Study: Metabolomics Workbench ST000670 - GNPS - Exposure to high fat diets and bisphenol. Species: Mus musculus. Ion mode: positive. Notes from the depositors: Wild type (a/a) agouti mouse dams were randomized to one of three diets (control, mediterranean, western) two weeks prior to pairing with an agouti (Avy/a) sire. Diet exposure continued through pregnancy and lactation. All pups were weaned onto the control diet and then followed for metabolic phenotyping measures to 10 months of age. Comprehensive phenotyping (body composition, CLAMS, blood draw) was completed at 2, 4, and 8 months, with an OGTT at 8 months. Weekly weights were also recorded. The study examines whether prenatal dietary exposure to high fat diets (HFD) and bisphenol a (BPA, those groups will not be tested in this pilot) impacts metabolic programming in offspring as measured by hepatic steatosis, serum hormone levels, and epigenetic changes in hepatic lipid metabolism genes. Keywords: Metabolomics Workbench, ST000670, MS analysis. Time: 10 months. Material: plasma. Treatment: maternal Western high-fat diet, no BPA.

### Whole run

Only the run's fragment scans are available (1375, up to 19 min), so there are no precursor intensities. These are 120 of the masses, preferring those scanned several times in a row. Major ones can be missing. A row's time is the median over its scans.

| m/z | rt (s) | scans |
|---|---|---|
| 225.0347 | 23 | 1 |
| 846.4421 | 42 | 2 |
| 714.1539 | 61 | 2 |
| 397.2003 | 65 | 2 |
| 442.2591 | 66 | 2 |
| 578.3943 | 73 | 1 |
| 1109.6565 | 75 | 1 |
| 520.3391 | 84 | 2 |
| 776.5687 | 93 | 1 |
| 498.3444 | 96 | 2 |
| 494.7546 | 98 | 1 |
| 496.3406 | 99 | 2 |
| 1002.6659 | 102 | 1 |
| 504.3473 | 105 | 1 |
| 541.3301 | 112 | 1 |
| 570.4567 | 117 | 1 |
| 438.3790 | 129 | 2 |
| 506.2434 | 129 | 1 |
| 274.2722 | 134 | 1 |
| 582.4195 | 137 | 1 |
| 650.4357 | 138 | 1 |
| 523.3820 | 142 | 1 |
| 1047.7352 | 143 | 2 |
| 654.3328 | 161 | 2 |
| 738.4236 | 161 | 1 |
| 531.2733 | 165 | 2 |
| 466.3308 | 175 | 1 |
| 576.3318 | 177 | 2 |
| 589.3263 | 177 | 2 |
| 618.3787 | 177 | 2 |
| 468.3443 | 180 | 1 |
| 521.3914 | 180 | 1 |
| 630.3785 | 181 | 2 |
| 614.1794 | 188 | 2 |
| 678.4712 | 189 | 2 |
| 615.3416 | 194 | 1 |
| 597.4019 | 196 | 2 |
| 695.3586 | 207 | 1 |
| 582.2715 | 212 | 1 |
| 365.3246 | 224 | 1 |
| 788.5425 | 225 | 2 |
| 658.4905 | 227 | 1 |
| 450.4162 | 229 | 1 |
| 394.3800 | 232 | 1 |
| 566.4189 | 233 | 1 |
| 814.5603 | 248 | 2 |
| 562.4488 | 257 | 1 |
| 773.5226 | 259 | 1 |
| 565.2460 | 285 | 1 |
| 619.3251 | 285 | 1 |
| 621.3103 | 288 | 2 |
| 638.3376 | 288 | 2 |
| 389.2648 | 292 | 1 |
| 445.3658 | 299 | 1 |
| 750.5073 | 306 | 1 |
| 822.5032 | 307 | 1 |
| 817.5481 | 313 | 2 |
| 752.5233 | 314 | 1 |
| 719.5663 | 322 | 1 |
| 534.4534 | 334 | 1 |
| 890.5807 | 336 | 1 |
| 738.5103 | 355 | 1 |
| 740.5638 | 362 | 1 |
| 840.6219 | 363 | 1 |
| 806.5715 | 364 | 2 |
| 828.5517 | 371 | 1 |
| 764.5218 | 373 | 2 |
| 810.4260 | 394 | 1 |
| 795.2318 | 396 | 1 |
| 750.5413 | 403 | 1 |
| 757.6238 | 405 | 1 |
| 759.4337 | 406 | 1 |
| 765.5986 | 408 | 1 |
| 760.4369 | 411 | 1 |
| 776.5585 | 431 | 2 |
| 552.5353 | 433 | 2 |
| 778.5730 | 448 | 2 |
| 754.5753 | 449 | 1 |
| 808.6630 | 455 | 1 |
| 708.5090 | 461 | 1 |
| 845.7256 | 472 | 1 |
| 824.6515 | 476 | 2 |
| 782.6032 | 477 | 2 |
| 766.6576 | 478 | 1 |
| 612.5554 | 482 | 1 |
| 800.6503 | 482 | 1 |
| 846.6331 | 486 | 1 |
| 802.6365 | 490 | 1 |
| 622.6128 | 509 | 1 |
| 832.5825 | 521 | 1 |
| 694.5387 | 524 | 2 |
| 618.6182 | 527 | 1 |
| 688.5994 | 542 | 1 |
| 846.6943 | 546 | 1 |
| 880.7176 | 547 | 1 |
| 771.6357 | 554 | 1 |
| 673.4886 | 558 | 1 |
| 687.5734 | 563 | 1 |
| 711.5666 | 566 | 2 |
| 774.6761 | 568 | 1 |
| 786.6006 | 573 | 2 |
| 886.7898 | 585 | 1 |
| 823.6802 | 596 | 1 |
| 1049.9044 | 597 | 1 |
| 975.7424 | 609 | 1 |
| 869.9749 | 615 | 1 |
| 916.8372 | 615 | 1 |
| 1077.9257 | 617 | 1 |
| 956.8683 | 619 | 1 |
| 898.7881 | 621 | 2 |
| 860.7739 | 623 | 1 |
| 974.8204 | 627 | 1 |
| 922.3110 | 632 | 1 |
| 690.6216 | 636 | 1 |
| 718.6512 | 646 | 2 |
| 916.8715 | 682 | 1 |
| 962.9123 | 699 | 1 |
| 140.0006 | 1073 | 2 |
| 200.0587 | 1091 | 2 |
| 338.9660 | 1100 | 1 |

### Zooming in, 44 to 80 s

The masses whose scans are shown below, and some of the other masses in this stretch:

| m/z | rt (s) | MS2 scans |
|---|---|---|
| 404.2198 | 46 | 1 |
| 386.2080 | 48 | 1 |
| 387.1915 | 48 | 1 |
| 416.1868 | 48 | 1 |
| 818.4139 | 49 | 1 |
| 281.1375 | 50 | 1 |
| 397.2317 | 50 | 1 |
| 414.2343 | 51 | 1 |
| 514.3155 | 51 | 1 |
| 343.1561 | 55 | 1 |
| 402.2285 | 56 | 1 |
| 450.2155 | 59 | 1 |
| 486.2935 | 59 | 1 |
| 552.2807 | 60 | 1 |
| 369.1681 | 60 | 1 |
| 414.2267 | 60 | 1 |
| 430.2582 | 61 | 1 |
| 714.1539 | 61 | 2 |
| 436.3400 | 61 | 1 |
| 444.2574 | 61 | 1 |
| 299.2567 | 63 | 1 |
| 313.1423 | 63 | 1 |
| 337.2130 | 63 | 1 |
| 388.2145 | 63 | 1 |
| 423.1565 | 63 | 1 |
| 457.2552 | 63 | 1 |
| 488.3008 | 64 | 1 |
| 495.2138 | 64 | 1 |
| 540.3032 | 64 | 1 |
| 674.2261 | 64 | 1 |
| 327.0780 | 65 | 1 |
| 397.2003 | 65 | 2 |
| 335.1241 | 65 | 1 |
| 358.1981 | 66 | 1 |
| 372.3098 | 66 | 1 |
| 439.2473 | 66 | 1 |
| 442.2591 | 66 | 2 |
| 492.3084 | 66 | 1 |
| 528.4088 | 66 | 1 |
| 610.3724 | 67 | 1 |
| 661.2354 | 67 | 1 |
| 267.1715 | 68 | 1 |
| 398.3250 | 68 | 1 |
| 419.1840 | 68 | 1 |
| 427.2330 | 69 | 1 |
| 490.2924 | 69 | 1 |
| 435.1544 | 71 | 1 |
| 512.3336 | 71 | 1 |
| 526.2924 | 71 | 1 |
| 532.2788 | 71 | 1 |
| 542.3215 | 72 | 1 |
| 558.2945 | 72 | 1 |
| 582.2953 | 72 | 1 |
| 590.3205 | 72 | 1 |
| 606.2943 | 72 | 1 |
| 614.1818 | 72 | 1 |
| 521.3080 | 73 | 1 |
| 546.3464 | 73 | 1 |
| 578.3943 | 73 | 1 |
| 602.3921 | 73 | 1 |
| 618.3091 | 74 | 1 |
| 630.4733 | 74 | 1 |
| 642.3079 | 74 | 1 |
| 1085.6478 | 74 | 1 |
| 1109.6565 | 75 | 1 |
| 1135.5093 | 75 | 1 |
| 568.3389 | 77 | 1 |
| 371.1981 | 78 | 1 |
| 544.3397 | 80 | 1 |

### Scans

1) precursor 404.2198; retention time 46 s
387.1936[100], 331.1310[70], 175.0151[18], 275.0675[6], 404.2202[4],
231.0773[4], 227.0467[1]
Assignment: Reads as metal adduct ion.

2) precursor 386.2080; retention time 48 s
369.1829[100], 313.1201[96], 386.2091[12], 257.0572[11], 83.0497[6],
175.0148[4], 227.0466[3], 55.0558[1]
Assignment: Best ion formula, uncertain: C19H33NO5P+.
Annotated peaks: 83.0497 C5H7O+ | 175.0148 C6H8O4P+ | 257.0572 C11H14O5P+ | 313.1201 C15H22O5P+ (C4H11N lost) | 369.1829 C19H30O5P+ (NH3 lost) | 386.2091 precursor

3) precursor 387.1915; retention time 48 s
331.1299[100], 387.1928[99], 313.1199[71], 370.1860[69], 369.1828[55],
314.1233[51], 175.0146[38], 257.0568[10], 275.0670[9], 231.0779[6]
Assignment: Best ion formula, uncertain: C19H32O6P+.
Possible structures for C19H31O6P [M+H]+ (probability): 14% CC(C)(C)c1ccc(OP2(=O)OCC(CO)(CO)CO2)c(C(C)(C)C)c1 (in silico) | 86% something else
Annotated peaks: 175.0146 C6H8O4P+ | 231.0779 C10H16O4P+ | 257.0568 C11H14O5P+ | 275.0670 C11H16O6P+ | 313.1199 C15H22O5P+ (C4H10O lost) | 331.1299 C15H24O6P+ (C4H8 lost) | 369.1828 C19H30O5P+ (H2O lost) | 387.1928 precursor

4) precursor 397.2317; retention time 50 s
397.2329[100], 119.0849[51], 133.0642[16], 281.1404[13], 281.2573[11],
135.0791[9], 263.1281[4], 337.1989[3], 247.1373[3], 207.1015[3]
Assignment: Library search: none. Ranked ion formulas (unconfirmed): C20H33N2O6+ 0.10.

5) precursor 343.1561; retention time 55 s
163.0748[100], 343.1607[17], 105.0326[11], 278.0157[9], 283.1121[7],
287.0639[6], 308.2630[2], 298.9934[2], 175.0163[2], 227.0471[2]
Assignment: Best ion formula, uncertain: C20H23O5+. Likely class: Benzene and substituted derivatives. A better scan would help confirm this.
Possible structures for C20H22O5 [M+H]+ (probability): 17% Di(propylene glycol) dibenzoate, CC(COCC(C)OC(=O)c1ccccc1)OC(=O)c1ccccc1 | 5% 3-(3-benzoyloxypropoxy)propyl benzoate, O=C(OCCCOCCCOC(=O)c1ccccc1)c1ccccc1 | 5% 2-(2-benzoyloxypropoxy)propyl benzoate, CC(COC(=O)c1ccccc1)OCC(C)OC(=O)c1ccccc1 | 3% 2-(1-benzoyloxypropan-2-yloxy)propyl benzoate, CC(COC(=O)c1ccccc1)OC(C)COC(=O)c1ccccc1 | 70% something else
Annotated peaks: 105.0326 C7H5O+ | 163.0748 C10H11O2+

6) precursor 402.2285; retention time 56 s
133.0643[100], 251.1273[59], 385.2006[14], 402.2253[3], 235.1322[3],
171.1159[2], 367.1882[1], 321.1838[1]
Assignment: Best ion formula, uncertain: C23H32NO5+.
Annotated peaks: 133.0643 C9H9O+ | 251.1273 C14H19O4+ | 385.2006 C23H29O5+ (NH3 lost) | 402.2253 precursor

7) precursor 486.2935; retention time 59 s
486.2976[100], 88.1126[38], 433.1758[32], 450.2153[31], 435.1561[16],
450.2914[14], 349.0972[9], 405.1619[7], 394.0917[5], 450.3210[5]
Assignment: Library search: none. No formula scored well. Small ions: 88.1126 C5H14N+.

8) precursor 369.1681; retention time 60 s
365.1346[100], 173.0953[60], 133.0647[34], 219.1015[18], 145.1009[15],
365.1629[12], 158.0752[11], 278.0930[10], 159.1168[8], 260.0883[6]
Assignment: Best ion formula, uncertain: C20H26NaO5+. A better scan would help confirm this.
Annotated peaks: 133.0647 C9H9O+ | 145.1009 C11H13+ | 159.1168 C12H15+ | 173.0953 C12H13O+ | 219.1015 C13H15O3+

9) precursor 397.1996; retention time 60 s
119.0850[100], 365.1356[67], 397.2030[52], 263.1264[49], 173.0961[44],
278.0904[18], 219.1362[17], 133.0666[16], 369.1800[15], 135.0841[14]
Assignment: The ion is C24H29O5+. A better scan would help confirm this.
Possible structures for C24H30O6 [M+H-H2O]+ (probability): 17% Dimethyldibenzylidene sorbitol, Cc1ccc(C2OC3COC(c4ccc(C)c(C)c4)OC3C(C(O)CO)O2)cc1C | 6% Cc1ccc(C)c(C2OC3COC(c4cc(C)ccc4C)OC3C(C(O)CO)O2)c1 | 77% something else
Annotated peaks: 119.0850 C9H11+ | 173.0961 C12H13O+ | 219.1362 C14H19O2+ | 263.1264 C15H19O4+ | 397.2030 precursor

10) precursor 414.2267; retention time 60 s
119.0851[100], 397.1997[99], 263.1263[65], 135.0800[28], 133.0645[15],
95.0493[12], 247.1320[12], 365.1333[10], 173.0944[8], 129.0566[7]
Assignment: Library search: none. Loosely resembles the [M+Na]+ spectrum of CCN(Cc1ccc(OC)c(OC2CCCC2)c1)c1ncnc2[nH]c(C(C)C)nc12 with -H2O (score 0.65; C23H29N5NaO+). Ranked ion formulas (unconfirmed): C24H32NO5+ 0.82. Top candidate: [M+NH4]+ of C24H28O5. Assuming C24H32NO5+: peaks explained: 397.1997 C24H29O5+, 263.1263 C15H19O4+, 247.1320 C15H19O3+, 173.0944 C12H13O+, 135.0800 C9H11O+, 133.0645 C9H9O+, 119.0851 C9H11+, 95.0493 C6H7O+. Losses from the precursor: NH3 to 397.1997.

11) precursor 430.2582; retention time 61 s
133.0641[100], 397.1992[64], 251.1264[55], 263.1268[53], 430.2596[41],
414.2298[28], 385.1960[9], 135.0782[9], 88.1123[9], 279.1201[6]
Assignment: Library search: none. Ranked ion formulas (unconfirmed): C25H36NO5+ 0.32. Small ions: 88.1123 C5H14N+.

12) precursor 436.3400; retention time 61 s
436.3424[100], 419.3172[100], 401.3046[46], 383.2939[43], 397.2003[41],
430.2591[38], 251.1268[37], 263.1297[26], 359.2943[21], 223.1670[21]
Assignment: Best ion formula, uncertain: C26H46NO4+. A better scan would help confirm this.
Annotated peaks: 223.1670 C14H23O2+ | 251.1268 C14H19O4+ | 359.2943 C24H39O2+ (C2H7NO2 lost) | 383.2939 C26H39O2+ (2 H2O + NH3 lost) | 401.3046 C26H41O3+ (H2O + NH3 lost) | 419.3172 C26H43O4+ (NH3 lost) | 436.3424 precursor

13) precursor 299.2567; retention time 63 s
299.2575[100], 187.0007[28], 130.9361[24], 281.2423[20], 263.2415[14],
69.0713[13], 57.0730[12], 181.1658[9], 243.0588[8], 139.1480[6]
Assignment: The ion is C18H35O3+. A better scan would help confirm this.

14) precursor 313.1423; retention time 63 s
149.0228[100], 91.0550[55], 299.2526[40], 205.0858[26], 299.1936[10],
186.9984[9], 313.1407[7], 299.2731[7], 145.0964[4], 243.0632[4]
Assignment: [M+H]+ of C19H20O4; probably Benzyl butyl phthalate, CCCCOC(=O)c1ccccc1C(=O)OCc1ccccc1 or a near isomer.
Annotated peaks: 91.0550 C7H7+ | 149.0228 C8H5O3+ | 205.0858 C12H13O3+ | 313.1407 precursor

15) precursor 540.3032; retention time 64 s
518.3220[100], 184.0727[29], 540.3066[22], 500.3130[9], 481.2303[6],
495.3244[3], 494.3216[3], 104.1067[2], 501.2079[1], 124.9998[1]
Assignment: The ion is C26H48NNaO7P+. Some main peaks are unassigned, so the spectrum may be mixed.

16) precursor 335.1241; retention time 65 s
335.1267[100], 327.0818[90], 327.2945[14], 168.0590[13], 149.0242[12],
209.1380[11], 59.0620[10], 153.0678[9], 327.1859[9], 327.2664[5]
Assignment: Comes out with scan 14, and the two masses fit one molecule, C19H20O4, as [M+H]+ there and [M+Na]+ here. That would make the ion C19H20NaO4+.

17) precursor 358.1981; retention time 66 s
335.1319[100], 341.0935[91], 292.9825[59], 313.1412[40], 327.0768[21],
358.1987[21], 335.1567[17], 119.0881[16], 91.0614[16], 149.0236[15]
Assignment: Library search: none. No formula scored well. Losses from the precursor: C2H7N to 313.1412.

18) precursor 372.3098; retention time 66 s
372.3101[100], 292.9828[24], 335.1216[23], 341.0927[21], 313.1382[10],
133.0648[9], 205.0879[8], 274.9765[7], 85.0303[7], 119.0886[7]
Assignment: Best ion formula, uncertain: C21H42NO4+. A better scan would help confirm this.

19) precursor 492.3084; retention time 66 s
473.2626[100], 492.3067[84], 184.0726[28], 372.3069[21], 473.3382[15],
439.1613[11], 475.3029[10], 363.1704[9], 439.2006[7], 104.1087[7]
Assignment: Best ion formula, uncertain: C24H47NO7P+.

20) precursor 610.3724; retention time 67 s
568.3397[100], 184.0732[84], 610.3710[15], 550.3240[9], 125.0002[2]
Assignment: Tentatively the lipid PC 21:1;O2 (C29H56NO10P, [M+H]+).
Annotated peaks: 184.0732 C5H15NO4P+ | 610.3710 precursor

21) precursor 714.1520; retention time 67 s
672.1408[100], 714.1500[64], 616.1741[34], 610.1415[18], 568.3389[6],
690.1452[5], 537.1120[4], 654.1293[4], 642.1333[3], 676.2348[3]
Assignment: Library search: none. No formula scored well. Losses from the precursor: C2H2O to 672.1408, H3PO4 to 616.1741.

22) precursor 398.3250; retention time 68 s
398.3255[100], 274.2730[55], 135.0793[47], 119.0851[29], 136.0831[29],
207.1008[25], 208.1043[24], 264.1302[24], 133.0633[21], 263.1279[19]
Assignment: The ion is C23H44NO4+. Likely class: Fatty Acyls. May be an in-source fragment.
Annotated peaks: 119.0851 C9H11+ | 133.0633 C9H9O+ | 135.0793 C9H11O+ | 207.1008 C12H15O3+ | 274.2730 C16H36NO2+ | 398.3255 precursor

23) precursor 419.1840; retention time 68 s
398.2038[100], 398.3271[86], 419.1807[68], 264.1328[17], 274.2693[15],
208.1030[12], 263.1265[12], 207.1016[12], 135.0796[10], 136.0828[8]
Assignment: Best ion formula, uncertain: C24H28NaO5+. Some main peaks are unassigned, so the spectrum may be mixed.

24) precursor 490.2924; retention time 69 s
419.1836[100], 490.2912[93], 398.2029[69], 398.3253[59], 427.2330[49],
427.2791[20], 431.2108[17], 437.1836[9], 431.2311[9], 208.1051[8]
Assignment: Best ion formula, uncertain: C22H46NNaO7P+. A better scan would help confirm this. Some main peaks are unassigned, so the spectrum may be mixed.

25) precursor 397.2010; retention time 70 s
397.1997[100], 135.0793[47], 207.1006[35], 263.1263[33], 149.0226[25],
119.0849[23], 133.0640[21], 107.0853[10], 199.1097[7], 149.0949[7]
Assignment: Best ion formula, uncertain: C24H29O5+.
Possible structures for C24H30O6 [M+H-H2O]+ (probability): 10% Dimethyldibenzylidene sorbitol, Cc1ccc(C2OC3COC(c4ccc(C)c(C)c4)OC3C(C(O)CO)O2)cc1C | 3% Cc1cc(C)cc(C2OC3COC(c4cc(C)cc(C)c4)OC3C(C(O)CO)O2)c1 | 87% something else
Annotated peaks: 107.0853 C8H11+ | 119.0849 C9H11+ | 133.0640 C9H9O+ | 135.0793 C9H11O+ | 149.0226 C8H5O3+ | 149.0949 C10H13O+ | 199.1097 C14H15O+ | 207.1006 C12H15O3+ | 263.1263 C15H19O4+ | 397.1997 precursor

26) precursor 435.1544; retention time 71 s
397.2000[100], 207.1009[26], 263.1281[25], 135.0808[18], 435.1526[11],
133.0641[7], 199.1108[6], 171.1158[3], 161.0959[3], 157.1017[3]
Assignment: Best ion formula, uncertain: C22H28O7P+. May be an in-source fragment. Some main peaks are unassigned, so the spectrum may be mixed.

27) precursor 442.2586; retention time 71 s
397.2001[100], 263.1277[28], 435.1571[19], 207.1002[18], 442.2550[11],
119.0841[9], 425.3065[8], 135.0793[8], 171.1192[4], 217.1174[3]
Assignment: Best ion formula, uncertain: C26H36NO5+. May be an in-source fragment.
Annotated peaks: 119.0841 C9H11+ | 135.0793 C9H11O+ | 207.1002 C12H15O3+ | 263.1277 C15H19O4+ | 397.2001 C24H29O5+ (C2H7N lost) | 442.2550 precursor

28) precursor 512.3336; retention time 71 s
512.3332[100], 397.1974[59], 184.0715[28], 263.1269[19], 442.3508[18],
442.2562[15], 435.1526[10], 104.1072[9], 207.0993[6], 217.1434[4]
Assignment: Tentatively the lipid LPC 16:0;O (C24H50NO8P, [M+H]+).
Annotated peaks: 104.1072 C5H14NO+ | 184.0715 C5H15NO4P+ | 217.1434 C11H21O4+ | 263.1269 C15H19O4+ | 397.1974 C17H34O8P+ | 442.2562 C19H41NO8P+ (C5H10 lost) | 512.3332 precursor

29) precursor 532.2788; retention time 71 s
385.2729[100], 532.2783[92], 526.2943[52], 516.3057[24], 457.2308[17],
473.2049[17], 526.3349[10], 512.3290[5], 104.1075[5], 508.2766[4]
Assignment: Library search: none. No formula scored well. Losses from the precursor: C3H9N to 473.2049. Small ions: 104.1075 C5H14NO+.

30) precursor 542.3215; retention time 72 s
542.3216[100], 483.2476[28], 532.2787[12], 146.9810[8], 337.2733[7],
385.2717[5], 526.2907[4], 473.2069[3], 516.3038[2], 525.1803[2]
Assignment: Tentatively the lipid LPC 18:2 (C26H50NO7P, [M+Na]+).
Annotated peaks: 146.9810 C2H5NaO4P+ | 483.2476 C23H41NaO7P+ (C3H9N lost) | 526.2907 C25H46NNaO7P+ (CH4 lost) | 542.3216 precursor

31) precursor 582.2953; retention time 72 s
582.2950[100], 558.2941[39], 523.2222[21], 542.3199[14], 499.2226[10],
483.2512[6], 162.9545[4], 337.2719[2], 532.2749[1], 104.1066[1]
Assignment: Best ion formula, uncertain: C28H50KNO7P+. This ion alone may not settle the call.

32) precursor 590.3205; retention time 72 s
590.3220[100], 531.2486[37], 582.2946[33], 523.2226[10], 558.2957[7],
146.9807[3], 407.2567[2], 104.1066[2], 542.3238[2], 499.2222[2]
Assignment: Tentatively the lipid LPC 22:6 (C30H50NO7P, [M+Na]+).
Annotated peaks: 104.1066 C5H14NO+ | 146.9807 C2H5NaO4P+ | 531.2486 C27H41NaO7P+ (C3H9N lost) | 558.2957 C29H46NNaO6P+ (CH4O lost) | 590.3220 precursor

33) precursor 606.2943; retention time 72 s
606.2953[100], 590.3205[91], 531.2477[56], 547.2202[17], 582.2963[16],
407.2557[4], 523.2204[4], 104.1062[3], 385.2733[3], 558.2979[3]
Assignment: Elutes with scan 32, and together they fit one molecule, C30H50NO7P, as [M+Na]+ there and [M+K]+ here. The ion is then C30H50KNO7P+.

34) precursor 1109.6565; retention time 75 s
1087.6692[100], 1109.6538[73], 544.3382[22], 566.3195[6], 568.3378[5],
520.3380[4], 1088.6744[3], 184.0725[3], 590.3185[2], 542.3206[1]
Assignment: The ion is C56H100N2NaO14P2+. This ion alone may not settle the call. Some main peaks are unassigned, so the spectrum may be mixed.

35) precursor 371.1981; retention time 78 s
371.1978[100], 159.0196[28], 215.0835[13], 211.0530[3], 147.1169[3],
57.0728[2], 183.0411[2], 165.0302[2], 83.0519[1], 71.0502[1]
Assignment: Reads as metal adduct ion.

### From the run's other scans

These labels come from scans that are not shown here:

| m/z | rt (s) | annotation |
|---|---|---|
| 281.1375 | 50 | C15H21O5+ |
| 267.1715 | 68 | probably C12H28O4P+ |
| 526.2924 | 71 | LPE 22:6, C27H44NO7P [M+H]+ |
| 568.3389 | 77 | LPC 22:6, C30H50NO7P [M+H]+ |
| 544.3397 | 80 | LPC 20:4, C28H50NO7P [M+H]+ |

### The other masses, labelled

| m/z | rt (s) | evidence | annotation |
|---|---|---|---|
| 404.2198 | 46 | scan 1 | probably a metal adduct ion |
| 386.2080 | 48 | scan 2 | tentatively C19H33NO5P+ |
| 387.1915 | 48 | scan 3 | tentatively C19H32O6P+ |
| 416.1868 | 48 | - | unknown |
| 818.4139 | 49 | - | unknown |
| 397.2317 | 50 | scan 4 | unknown |
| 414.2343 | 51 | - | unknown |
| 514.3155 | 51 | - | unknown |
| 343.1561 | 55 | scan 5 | tentatively C20H23O5+ |
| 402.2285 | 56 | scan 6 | tentatively C23H32NO5+ |
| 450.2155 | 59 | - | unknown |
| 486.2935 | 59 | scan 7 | unknown |
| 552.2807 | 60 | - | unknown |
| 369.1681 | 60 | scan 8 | tentatively C20H26NaO5+ |
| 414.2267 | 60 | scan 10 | unknown |
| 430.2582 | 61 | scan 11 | unknown |
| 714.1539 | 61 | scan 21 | unknown |
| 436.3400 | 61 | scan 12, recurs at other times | tentatively C26H46NO4+ (perhaps background, or a peak's tail) |
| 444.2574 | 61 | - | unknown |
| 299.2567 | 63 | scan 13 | probably C18H35O3+ |
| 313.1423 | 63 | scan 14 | likely Benzyl butyl phthalate or an isomer, C19H20O4 [M+H]+, usually a lab contaminant |
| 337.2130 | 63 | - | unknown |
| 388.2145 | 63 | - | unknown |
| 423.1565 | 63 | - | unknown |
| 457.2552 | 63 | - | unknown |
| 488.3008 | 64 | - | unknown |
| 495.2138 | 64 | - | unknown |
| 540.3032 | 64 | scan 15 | probably C26H48NNaO7P+ (the spectrum may be mixed) |
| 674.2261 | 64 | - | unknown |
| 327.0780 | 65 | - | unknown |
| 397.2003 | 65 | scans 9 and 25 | probably C24H29O5+ |
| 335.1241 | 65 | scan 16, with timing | probably [M+Na]+ of the molecule that gives 313.1423 (likely Benzyl butyl phthalate or an isomer), usually a lab contaminant |
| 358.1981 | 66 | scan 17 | unknown |
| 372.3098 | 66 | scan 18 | tentatively C21H42NO4+ |
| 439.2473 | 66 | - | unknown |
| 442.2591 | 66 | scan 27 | tentatively C26H36NO5+ |
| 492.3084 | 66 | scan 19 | tentatively C24H47NO7P+ |
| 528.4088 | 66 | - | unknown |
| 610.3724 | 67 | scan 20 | tentatively PC 21:1;O2, C29H56NO10P [M+H]+ |
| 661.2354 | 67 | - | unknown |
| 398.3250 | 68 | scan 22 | C23H44NO4+ |
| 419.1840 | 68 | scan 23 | tentatively C24H28NaO5+ (the spectrum may be mixed) |
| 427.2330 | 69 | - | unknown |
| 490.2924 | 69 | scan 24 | tentatively C22H46NNaO7P+ (the spectrum may be mixed) |
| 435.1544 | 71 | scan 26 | tentatively C22H28O7P+ (the spectrum may be mixed) |
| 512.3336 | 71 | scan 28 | tentatively LPC 16:0;O, C24H50NO8P [M+H]+ |
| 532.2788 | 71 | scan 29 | unknown |
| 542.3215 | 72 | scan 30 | tentatively LPC 18:2, C26H50NO7P [M+Na]+ |
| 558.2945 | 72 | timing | probably [M+K]+ of the molecule that gives 542.3215 (tentatively LPC 18:2) |
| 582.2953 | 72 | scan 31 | tentatively C28H50KNO7P+ |
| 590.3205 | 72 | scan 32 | tentatively LPC 22:6, C30H50NO7P [M+Na]+ |
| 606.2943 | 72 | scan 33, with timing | probably [M+K]+ of the molecule that gives 590.3205 (tentatively LPC 22:6) |
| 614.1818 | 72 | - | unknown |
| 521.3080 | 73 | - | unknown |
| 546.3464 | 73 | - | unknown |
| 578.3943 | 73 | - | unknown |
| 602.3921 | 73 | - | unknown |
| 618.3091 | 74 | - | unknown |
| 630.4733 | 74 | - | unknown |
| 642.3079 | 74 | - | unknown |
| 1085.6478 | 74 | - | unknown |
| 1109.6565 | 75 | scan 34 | probably C56H100N2NaO14P2+ (the spectrum may be mixed) |
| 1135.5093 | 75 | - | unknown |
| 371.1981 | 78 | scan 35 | probably a metal adduct ion |

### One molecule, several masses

- At 63 s, 2 masses probably come from one molecule, likely Benzyl butyl phthalate or an isomer (C19H20O4), usually a lab contaminant: 313.1423 [M+H]+ and 335.1241 [M+Na]+.
- At 72 s, 2 masses probably come from one molecule, tentatively LPC 18:2 (C26H50NO7P): 542.3215 [M+Na]+ and 558.2945 [M+K]+.
- At 72 s, 2 masses probably come from one molecule, tentatively LPC 22:6 (C30H50NO7P): 590.3205 [M+Na]+ and 606.2943 [M+K]+.